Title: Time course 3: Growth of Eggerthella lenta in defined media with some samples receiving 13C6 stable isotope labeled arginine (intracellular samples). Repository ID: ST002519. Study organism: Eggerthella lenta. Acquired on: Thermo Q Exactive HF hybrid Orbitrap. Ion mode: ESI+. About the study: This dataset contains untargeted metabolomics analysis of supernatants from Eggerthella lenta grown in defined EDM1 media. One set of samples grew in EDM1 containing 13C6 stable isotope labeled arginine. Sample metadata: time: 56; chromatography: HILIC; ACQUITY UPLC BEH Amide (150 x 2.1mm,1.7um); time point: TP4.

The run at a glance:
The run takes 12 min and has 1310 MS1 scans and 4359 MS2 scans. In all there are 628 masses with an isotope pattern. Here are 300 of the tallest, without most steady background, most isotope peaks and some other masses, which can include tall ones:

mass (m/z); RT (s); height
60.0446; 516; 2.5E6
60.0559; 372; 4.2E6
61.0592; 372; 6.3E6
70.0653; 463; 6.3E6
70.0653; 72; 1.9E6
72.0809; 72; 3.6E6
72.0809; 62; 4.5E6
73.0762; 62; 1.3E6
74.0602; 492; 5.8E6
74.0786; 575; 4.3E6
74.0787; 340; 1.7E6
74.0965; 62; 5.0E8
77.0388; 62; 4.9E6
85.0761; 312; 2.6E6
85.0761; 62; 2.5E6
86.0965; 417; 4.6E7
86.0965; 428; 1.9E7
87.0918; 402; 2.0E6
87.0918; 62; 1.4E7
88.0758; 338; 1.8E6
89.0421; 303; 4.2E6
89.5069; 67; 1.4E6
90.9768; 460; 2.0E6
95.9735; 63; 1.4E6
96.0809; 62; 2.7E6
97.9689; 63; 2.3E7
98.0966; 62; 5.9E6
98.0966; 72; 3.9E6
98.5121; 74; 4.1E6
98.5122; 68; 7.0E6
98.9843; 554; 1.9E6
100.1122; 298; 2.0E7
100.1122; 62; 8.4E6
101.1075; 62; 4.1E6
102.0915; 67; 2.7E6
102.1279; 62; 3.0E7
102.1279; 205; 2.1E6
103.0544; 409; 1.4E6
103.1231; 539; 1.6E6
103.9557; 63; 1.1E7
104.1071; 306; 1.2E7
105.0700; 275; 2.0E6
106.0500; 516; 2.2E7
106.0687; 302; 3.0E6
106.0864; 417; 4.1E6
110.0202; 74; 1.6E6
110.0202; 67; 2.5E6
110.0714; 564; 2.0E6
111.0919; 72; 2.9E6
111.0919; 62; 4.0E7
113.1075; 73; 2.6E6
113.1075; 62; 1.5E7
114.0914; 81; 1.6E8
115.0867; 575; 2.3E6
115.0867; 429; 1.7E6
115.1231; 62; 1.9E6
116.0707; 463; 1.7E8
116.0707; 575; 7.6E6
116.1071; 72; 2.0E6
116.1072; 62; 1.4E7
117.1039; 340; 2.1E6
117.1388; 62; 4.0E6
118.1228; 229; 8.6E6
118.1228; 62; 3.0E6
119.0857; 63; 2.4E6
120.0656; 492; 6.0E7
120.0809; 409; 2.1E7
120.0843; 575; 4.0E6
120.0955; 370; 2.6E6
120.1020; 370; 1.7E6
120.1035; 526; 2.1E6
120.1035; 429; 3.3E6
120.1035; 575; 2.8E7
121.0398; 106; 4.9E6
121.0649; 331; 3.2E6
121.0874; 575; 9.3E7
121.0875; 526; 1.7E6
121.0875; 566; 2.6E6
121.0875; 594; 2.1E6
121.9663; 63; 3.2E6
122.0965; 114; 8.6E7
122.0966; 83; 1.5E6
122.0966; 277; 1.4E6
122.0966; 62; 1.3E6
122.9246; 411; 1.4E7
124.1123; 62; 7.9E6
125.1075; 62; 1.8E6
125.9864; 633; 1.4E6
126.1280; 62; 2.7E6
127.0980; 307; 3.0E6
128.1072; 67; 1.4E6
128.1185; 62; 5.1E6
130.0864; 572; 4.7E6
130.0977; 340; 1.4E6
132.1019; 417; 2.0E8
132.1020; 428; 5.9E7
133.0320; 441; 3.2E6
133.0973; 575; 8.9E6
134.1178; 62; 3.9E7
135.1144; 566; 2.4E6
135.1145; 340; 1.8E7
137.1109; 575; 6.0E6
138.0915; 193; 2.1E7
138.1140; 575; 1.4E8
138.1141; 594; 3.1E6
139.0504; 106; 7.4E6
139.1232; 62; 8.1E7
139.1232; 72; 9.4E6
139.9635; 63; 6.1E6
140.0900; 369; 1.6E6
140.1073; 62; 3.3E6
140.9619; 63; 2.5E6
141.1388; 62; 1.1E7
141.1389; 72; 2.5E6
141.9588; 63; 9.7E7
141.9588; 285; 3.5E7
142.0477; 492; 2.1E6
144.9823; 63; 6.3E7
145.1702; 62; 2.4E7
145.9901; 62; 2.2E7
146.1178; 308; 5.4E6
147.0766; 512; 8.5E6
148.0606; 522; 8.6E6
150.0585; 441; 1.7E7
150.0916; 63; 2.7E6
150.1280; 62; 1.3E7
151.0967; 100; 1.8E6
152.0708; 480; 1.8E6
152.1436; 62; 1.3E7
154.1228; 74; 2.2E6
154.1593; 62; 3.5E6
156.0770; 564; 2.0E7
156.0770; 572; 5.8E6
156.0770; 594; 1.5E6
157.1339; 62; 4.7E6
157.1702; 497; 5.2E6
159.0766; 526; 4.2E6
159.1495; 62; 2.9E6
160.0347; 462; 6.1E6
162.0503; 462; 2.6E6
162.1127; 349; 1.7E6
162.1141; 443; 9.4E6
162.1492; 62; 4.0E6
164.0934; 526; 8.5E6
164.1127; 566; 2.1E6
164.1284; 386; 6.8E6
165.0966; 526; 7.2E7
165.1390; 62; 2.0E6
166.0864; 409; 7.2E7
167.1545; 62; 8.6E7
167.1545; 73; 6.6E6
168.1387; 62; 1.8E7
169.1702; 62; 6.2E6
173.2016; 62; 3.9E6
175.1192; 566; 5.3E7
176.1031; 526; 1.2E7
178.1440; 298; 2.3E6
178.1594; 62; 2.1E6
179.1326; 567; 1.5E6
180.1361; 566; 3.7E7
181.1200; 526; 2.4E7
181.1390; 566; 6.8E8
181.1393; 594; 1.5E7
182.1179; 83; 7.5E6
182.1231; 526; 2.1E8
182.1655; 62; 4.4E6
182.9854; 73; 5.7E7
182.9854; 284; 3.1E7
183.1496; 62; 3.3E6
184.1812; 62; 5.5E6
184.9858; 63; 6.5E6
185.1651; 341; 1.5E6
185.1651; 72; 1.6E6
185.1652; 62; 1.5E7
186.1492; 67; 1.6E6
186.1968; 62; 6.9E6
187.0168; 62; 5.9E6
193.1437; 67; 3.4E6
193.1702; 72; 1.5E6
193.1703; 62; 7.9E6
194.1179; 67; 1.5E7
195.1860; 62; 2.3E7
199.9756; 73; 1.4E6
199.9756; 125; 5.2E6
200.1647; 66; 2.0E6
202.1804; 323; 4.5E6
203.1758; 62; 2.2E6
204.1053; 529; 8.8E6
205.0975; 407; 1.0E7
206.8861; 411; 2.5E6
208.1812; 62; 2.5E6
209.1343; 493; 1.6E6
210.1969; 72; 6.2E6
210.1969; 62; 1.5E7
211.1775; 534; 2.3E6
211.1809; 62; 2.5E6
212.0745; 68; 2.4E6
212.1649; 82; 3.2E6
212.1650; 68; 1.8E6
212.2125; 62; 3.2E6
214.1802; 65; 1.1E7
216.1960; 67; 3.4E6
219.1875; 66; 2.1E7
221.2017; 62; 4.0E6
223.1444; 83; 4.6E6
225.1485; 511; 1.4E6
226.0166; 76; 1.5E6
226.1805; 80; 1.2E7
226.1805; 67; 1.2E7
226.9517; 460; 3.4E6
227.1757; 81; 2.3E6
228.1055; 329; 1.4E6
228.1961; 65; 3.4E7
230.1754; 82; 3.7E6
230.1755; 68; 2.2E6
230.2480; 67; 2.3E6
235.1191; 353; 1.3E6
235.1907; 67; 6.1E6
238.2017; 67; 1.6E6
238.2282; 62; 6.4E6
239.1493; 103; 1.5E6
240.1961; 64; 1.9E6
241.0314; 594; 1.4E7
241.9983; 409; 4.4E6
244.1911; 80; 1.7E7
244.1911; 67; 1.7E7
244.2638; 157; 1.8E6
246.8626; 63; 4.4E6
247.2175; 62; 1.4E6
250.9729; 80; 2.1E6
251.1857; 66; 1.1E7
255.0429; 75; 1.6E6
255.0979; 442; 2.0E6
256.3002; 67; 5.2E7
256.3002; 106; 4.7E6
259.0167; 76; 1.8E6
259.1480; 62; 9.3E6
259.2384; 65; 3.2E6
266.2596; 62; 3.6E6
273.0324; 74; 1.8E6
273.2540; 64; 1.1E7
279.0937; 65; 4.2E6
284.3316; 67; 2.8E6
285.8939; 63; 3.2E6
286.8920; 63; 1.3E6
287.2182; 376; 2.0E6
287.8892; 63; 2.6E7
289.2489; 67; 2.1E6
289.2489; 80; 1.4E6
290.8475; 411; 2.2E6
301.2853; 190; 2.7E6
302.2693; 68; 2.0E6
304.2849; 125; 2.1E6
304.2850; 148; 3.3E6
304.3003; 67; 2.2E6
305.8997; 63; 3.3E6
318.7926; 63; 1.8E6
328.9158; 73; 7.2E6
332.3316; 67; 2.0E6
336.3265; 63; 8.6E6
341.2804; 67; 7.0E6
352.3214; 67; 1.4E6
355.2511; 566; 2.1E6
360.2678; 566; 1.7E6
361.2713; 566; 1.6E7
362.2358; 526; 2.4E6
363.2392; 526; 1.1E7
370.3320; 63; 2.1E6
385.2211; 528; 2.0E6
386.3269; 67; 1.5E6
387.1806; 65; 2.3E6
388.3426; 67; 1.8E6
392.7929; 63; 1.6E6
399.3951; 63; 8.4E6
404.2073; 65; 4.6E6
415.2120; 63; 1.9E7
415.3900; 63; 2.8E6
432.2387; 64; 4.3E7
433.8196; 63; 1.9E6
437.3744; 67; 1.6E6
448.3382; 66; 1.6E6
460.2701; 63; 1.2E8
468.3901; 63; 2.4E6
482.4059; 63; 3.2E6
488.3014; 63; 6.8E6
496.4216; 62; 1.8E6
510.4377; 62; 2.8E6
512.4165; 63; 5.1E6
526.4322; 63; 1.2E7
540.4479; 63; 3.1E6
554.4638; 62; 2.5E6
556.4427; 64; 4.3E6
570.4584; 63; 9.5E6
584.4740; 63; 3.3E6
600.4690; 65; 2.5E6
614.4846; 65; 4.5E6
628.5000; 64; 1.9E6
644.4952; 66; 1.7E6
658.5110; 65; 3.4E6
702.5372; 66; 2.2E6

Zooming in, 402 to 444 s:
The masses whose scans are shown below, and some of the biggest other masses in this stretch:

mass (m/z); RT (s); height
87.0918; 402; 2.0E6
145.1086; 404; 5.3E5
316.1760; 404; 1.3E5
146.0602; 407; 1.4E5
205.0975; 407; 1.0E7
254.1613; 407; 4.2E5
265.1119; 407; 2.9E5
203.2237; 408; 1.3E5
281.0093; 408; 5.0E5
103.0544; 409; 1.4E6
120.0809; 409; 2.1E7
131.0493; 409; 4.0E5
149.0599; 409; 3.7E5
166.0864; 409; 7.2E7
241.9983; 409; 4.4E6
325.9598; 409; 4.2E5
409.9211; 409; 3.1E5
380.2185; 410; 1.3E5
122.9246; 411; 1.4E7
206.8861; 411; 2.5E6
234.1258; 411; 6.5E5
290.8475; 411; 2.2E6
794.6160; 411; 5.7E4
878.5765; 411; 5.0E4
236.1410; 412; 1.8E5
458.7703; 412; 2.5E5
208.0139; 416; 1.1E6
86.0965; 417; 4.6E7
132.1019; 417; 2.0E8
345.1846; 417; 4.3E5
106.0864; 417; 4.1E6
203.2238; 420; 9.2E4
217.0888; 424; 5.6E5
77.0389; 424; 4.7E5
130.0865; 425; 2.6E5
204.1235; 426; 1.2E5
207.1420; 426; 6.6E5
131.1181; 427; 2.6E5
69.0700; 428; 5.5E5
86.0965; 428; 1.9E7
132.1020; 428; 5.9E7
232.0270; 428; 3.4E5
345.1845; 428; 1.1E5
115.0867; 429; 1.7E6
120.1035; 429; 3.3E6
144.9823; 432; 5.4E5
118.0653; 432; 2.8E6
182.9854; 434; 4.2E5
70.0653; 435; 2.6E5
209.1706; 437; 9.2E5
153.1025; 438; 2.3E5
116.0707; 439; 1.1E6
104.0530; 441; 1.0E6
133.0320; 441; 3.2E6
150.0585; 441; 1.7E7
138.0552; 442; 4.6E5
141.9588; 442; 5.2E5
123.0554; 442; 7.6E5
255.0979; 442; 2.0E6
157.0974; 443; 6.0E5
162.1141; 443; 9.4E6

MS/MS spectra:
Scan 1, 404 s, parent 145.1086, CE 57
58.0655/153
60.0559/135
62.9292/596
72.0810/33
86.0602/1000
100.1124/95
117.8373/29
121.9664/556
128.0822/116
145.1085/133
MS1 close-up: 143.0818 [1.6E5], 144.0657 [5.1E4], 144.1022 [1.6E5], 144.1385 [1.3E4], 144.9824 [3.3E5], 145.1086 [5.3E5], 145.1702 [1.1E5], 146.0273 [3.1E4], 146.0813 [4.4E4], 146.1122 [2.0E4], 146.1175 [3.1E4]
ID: Tentatively 4-guanidinobutanamide, NC(=O)CCCN=C(N)N (C5H12N4O, [M+H]+). Confidence 0.67.
Structure candidates for C5H12N4O [M+H]+, most likely first: 4-guanidinobutanamide, NC(=O)CCCN=C(N)N 67%; 4-(hydrazinylmethylideneamino)butanamide, NN=CNCCCC(N)=O 6%; 2-(4-nitrosobutyl)guanidine, NC(N)=NCCCCN=O 3%; not listed 24%
Peak assignments: m/z 145.1085 precursor; m/z 128.0822 C5H10N3O+ (NH3 lost); m/z 86.0602 C4H8NO+ (CH5N3 lost); m/z 58.0655 C3H8N+ (C2H5N3O lost)

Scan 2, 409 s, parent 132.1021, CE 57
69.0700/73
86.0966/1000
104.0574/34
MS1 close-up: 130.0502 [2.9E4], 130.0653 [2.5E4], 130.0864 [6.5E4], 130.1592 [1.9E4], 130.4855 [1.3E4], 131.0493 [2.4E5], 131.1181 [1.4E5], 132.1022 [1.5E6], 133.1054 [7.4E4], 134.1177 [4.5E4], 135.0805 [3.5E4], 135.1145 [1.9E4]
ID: Ion C6H14NO2+, likely [M+H]+ of C6H13NO2; structure open. Confidence 0.88. Likely class: Carboxylic acids and derivatives.
Structure candidates for C6H13NO2 [M+H]+, most likely first: Leucine, CC(C)CC(N)C(=O)O 32%; Isoleucine, CCC(C)C(N)C(=O)O 9%; Norleucine, CCCCC(N)C(=O)O 3%; not listed 56%
Peak assignments: m/z 86.0966 C5H12N+ (CH2O2 lost); m/z 69.0700 C5H9+ (CH5NO2 lost)

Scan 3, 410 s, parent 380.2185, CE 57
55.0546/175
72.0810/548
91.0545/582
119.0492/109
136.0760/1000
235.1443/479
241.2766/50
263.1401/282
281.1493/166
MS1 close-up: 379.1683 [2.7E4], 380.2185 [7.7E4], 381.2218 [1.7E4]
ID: Ion C19H30N3O5+, likely [M+H]+ of C19H29N3O5; structure open. Confidence 0.98.
Structure candidates for C19H29N3O5 [M+H]+, most likely first: Val-tyr-val, CC(C)C(N)C(=O)NC(Cc1ccc(O)cc1)C(=O)NC(C(=O)O)C(C)C 23%; Tyr-Val-Val, CC(C)C(NC(=O)C(NC(=O)C(N)Cc1ccc(O)cc1)C(C)C)C(=O)O 7%; not listed 70%
Peak assignments: m/z 281.1493 C14H21N2O4+ (C5H9NO lost); m/z 263.1401 C14H19N2O3+; m/z 235.1443 C13H19N2O2+; m/z 136.0760 C8H10NO+; m/z 119.0492 C8H7O+; m/z 91.0545 C7H7+; m/z 72.0810 C4H10N+; m/z 55.0546 C4H7+

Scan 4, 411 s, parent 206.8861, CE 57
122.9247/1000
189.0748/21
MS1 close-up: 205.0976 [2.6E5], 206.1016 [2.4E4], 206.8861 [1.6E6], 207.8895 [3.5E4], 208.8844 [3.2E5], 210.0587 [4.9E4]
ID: Reads as inorganic or metal-containing ion. Confidence 0.80.

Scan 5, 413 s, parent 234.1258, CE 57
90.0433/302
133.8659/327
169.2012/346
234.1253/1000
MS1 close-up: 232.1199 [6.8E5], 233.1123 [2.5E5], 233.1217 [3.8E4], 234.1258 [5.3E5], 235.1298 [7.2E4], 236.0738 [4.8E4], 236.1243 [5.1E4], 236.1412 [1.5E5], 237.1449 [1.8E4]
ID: The ion is C12H21KNO+. This ion alone may not settle the call.

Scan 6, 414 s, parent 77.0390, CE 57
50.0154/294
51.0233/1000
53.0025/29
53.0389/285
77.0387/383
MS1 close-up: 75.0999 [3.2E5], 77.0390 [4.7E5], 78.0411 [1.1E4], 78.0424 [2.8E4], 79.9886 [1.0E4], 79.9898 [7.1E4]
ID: The ion is C6H5+. May be an in-source fragment. Confidence 0.91.
Peak assignments: m/z 77.0387 precursor; m/z 51.0233 C4H3+ (C2H2 lost); m/z 50.0154 C4H2+•

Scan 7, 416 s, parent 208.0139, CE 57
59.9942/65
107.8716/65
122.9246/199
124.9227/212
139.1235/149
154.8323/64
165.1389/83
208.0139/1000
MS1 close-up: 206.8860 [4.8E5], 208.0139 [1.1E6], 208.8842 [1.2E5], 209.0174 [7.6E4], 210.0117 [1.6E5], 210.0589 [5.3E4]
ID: Reads as inorganic or metal-containing ion. This scan alone may not settle the call. Confidence 0.78.

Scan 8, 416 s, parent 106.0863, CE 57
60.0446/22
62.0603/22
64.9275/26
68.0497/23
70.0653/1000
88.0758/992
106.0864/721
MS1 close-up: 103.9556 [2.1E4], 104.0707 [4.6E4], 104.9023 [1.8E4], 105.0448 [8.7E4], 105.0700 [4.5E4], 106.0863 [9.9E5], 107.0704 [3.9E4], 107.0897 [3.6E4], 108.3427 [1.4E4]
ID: Likely Diethanolamine, OCCNCCO (C4H11NO2, [M+H]+). Confidence 0.87. Likely class: Organonitrogen compounds.
Structure candidates for C4H11NO2 [M+H]+, most likely first: Diethanolamine, OCCNCCO 87%; not listed 13%
Peak assignments: m/z 106.0864 precursor; m/z 88.0758 C4H10NO+ (H2O lost); m/z 70.0653 C4H8N+ (2 H2O lost)

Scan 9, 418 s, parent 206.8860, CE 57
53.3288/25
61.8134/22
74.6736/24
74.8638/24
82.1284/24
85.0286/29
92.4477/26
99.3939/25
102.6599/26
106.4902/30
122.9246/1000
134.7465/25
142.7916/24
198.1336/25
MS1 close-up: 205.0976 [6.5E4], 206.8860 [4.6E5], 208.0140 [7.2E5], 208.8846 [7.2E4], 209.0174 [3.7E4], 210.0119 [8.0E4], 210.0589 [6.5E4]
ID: Reads as inorganic or metal-containing ion. This scan alone may not settle the call. Confidence 0.78.

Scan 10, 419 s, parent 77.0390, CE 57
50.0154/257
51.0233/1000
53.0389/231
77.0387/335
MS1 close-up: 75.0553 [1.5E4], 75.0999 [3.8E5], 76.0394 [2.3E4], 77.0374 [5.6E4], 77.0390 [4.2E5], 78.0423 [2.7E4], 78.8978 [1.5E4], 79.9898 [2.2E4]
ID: The ion is C6H5+. May be an in-source fragment. Confidence 0.91.
Peak assignments: m/z 77.0387 precursor; m/z 51.0233 C4H3+ (C2H2 lost); m/z 50.0154 C4H2+•

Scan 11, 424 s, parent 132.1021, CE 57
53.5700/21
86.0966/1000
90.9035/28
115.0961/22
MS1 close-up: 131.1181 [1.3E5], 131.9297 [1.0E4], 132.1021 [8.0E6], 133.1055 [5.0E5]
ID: Ion C6H14NO2+, likely [M+H]+ of C6H13NO2; structure open. Confidence 0.77. Likely class: Carboxylic acids and derivatives.
Structure candidates for C6H13NO2 [M+H]+, most likely first: Isoleucine, CCC(C)C(N)C(=O)O 27%; Leucine, CC(C)CC(N)C(=O)O 5%; not listed 68%
Peak assignments: m/z 86.0966 C5H12N+ (CH2O2 lost)

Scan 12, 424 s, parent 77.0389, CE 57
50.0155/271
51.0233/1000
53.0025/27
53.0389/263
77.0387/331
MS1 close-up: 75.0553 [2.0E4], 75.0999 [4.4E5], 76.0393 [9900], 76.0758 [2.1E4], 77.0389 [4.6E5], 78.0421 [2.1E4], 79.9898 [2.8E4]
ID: The ion is C6H5+. May be an in-source fragment. Confidence 0.91.
Peak assignments: m/z 77.0387 precursor; m/z 51.0233 C4H3+ (C2H2 lost); m/z 50.0155 C4H2+•

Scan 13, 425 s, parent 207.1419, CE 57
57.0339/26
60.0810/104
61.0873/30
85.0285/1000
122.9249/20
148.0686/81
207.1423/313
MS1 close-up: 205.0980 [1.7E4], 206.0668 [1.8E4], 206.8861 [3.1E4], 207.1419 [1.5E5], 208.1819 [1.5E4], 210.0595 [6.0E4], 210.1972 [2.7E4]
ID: No confident formula. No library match.

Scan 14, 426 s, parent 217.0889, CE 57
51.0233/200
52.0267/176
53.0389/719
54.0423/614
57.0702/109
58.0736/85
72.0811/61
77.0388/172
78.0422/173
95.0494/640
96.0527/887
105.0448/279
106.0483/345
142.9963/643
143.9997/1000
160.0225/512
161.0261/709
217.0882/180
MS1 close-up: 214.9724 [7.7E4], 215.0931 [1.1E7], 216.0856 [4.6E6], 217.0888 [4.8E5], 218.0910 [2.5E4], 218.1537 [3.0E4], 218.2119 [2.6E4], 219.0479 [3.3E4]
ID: Likely magnesium adduct ion: MgC4H16N3O4Na+. Confidence 0.55.

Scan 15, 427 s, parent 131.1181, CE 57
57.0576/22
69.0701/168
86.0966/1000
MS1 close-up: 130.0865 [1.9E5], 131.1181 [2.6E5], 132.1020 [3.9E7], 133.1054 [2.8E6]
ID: Likely isoleucinamide, CCC(C)C(N)C(N)=O or a close isomer (C6H14N2O, [M+H]+). Confidence 0.75. Likely class: Carboxylic acids and derivatives.
Peak assignments: m/z 86.0966 C5H12N+ (CH3NO lost); m/z 69.0701 C5H9+ (CH6N2O lost)

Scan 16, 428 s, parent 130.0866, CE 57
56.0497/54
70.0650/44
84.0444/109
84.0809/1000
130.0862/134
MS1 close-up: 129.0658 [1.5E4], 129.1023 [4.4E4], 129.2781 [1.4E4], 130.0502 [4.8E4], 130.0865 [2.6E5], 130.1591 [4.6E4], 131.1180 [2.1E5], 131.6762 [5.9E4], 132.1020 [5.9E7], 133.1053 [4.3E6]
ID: Tentatively Pipecolic acid, O=C(O)C1CCCCN1 (C6H11NO2, [M+H]+). Confidence 0.69. Likely class: Carboxylic acids and derivatives.
Structure candidates for C6H11NO2 [M+H]+, most likely first: Pipecolic acid, O=C(O)C1CCCCN1 69%; not listed 31%
Peak assignments: m/z 130.0862 precursor; m/z 84.0809 C5H10N+ (CH2O2 lost); m/z 84.0444 C4H6NO+ (C2H6O lost); m/z 70.0650 C4H8N+ (C2H4O2 lost); m/z 56.0497 C3H6N+ (C3H6O2 lost)

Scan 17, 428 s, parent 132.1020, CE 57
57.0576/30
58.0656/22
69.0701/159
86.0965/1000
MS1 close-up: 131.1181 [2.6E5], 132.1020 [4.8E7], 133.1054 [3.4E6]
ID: Tentatively Isoleucine, CCC(C)C(N)C(=O)O or a related isomer (C6H13NO2, [M+H]+). Confidence 0.53. Likely class: Carboxylic acids and derivatives.
Peak assignments: m/z 86.0965 C5H12N+ (CH2O2 lost); m/z 69.0701 C5H9+ (CH5NO2 lost)

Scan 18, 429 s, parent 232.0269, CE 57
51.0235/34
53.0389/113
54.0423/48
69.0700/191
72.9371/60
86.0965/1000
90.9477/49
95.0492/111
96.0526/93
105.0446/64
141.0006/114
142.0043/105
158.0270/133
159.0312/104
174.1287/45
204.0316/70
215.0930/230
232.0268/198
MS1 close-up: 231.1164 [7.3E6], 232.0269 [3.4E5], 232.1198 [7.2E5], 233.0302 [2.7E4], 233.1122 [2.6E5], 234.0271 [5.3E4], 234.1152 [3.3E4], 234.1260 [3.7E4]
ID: Low-mass fragments fit 105.0446 C6H5N2+, 95.0492 C6H7O+, 69.0700 C5H9+, 53.0389 C4H5+. No confident formula. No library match. The spectrum may be mixed.

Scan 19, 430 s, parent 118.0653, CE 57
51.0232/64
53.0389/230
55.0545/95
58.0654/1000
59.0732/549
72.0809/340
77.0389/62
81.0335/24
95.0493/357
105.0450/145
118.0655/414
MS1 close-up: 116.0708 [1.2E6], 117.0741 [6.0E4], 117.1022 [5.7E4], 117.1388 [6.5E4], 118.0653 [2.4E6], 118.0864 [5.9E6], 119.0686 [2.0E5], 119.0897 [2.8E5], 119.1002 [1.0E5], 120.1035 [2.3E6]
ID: The ion is C8H8N+. The spectrum may be mixed.

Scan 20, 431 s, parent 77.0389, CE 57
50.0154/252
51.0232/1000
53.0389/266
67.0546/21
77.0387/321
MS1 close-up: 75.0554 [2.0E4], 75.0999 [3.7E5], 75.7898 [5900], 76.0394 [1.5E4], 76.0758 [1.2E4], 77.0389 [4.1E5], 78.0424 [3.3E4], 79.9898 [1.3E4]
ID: The ion is C6H5+. May be an in-source fragment. Confidence 0.91.
Peak assignments: m/z 77.0387 precursor; m/z 51.0232 C4H3+ (C2H2 lost); m/z 50.0154 C4H2+•

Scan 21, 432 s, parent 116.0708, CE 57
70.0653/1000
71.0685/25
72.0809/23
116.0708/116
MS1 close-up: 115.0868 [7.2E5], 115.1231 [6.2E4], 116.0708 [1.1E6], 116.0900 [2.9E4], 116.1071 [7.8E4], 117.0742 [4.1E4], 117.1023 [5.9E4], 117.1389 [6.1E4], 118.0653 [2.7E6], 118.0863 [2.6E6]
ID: Ion C5H10NO2+, likely [M+H]+ of C5H9NO2; structure open. Confidence 0.77. Likely class: Carboxylic acids and derivatives.
Structure candidates for C5H9NO2 [M+H]+, most likely first: Proline, O=C(O)C1CCCN1 32%; not listed 68%
Peak assignments: m/z 116.0708 precursor; m/z 70.0653 C4H8N+ (CH2O2 lost)

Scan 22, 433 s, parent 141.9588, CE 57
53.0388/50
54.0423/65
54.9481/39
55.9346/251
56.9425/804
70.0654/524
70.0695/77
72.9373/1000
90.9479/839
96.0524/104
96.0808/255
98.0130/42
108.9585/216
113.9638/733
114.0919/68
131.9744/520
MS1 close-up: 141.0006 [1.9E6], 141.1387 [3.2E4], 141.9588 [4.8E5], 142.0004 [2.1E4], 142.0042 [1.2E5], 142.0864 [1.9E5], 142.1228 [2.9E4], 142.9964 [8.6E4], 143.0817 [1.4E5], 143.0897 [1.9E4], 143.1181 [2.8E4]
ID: Reads as inorganic or metal-containing ion. Confidence 0.80.

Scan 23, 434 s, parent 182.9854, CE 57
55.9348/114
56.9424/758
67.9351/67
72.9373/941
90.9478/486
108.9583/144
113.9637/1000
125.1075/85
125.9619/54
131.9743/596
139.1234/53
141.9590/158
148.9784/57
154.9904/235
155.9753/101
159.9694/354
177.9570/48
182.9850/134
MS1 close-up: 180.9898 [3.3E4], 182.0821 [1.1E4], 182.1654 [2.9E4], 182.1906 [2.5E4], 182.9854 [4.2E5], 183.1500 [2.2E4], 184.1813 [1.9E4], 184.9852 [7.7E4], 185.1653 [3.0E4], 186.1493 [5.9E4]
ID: Reads as inorganic or metal-containing ion. Confidence 0.80.

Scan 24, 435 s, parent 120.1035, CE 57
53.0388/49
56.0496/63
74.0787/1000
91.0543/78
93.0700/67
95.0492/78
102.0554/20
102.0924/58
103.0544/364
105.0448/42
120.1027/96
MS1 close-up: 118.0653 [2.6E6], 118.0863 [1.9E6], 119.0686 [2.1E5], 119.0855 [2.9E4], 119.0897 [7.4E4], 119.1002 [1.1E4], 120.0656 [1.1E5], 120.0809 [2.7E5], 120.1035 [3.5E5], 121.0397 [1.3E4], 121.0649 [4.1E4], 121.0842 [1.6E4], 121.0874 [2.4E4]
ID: No confident formula. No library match. The spectrum may be mixed.

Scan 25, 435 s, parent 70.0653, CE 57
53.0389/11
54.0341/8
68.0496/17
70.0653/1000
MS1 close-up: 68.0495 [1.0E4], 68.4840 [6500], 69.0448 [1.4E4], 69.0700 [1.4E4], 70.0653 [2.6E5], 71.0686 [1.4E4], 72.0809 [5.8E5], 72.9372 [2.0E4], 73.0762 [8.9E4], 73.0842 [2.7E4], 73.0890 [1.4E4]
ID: Ion C4H8N+, likely [M+H]+ of C4H7N; structure open. Confidence 0.77.
Structure candidates for C4H7N [M+H]+, most likely first: 1-Pyrroline, C1=NCCC1 19%; but-3-en-2-imine, C=CC(C)=N 7%; 2-methylcyclopropan-1-imine, CC1CC1=N 4%; not listed 70%
Peak assignments: m/z 70.0653 precursor; m/z 54.0341 C3H4N+ (CH4 lost); m/z 53.0389 C4H5+ (NH3 lost)

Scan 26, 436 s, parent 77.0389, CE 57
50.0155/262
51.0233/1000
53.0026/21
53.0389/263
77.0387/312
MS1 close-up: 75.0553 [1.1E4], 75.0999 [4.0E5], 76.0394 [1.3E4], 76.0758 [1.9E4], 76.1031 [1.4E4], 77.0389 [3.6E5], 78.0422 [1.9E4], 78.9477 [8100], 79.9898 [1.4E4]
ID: The ion is C6H5+. May be an in-source fragment. Confidence 0.91.
Peak assignments: m/z 77.0387 precursor; m/z 51.0233 C4H3+ (C2H2 lost); m/z 50.0155 C4H2+•

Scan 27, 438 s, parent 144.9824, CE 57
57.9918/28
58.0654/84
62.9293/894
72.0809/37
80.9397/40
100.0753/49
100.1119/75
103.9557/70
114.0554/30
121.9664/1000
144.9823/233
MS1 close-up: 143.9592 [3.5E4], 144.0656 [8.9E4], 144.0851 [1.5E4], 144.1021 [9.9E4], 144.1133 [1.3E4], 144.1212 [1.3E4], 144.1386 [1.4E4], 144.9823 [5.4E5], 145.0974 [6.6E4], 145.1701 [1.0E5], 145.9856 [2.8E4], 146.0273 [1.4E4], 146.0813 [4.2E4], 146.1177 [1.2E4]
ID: Reads as inorganic or metal-containing ion. This scan alone may not settle the call. Confidence 0.78.

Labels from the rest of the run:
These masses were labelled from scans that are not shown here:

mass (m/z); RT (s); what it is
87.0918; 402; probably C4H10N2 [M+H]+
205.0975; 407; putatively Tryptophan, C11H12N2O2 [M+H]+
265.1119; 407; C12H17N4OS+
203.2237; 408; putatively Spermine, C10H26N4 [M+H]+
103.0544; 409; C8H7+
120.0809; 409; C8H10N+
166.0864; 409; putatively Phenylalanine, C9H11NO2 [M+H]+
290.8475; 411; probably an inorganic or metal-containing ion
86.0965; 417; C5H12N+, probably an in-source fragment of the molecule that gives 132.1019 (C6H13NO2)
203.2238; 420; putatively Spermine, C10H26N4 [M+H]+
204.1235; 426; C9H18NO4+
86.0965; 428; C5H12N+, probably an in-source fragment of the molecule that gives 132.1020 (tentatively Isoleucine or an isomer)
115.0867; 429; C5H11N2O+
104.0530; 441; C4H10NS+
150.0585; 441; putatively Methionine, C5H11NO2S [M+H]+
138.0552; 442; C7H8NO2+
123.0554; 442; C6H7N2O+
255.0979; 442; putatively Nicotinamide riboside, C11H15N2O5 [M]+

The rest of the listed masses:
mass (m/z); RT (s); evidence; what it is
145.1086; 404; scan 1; tentatively 4-guanidinobutanamide, C5H12N4O [M+H]+
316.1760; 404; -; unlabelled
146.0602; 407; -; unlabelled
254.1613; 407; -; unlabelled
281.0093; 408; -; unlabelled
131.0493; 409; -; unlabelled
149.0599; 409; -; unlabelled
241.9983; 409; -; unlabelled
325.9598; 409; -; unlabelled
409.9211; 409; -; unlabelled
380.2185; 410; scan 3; probably C19H29N3O5 [M+H]+
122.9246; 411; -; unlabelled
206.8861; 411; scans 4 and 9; probably an inorganic or metal-containing ion
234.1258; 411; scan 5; probably C12H21KNO+
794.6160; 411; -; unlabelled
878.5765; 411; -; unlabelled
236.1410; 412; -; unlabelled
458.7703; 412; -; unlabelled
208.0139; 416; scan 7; probably an inorganic or metal-containing ion
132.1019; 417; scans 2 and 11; probably C6H13NO2 [M+H]+
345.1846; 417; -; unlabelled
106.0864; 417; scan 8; likely Diethanolamine, C4H11NO2 [M+H]+, usually a lab contaminant
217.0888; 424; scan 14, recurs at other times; probably a magnesium adduct ion (perhaps background, or a peak's tail)
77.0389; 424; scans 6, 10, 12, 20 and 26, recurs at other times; C6H5+ (perhaps background, or a peak's tail)
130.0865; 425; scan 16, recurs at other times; tentatively Pipecolic acid, C6H11NO2 [M+H]+ (perhaps background, or a peak's tail)
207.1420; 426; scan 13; unlabelled
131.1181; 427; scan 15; likely isoleucinamide or an isomer, C6H14N2O [M+H]+
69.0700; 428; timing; probably an in-source fragment of the molecule that gives 132.1020 (tentatively Isoleucine or an isomer)
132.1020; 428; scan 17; tentatively Isoleucine or an isomer, C6H13NO2 [M+H]+
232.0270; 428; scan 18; unlabelled
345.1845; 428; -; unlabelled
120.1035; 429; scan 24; unlabelled
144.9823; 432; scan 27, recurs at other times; probably an inorganic or metal-containing ion (perhaps background, or a peak's tail)
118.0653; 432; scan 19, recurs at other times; probably C8H8N+ (the spectrum may be mixed) (perhaps background, or a peak's tail)
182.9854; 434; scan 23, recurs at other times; probably an inorganic or metal-containing ion (perhaps background, or a peak's tail)
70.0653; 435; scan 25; probably C4H7N [M+H]+
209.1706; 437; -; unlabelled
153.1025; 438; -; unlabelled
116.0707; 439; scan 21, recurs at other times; probably C5H9NO2 [M+H]+ (perhaps background, or a peak's tail)
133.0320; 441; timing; probably [M+H-NH3]+ of the molecule that gives 150.0585 (putatively Methionine)
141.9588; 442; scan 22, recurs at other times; probably an inorganic or metal-containing ion (perhaps background, or a peak's tail)
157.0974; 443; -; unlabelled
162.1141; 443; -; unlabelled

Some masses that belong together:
- At 417 s, 2 masses probably come from one molecule, C6H13NO2: 132.1019 [M+H]+ and 86.0965 fragment.
- At 428 s, 3 masses probably come from one molecule, tentatively Isoleucine or an isomer (C6H13NO2): 132.1020 [M+H]+, 69.0700 fragment and 86.0965 fragment.
- At 441 s, 2 masses probably come from one molecule, putatively Methionine (C5H11NO2S): 150.0585 [M+H]+ and 133.0320 [M+H-NH3]+.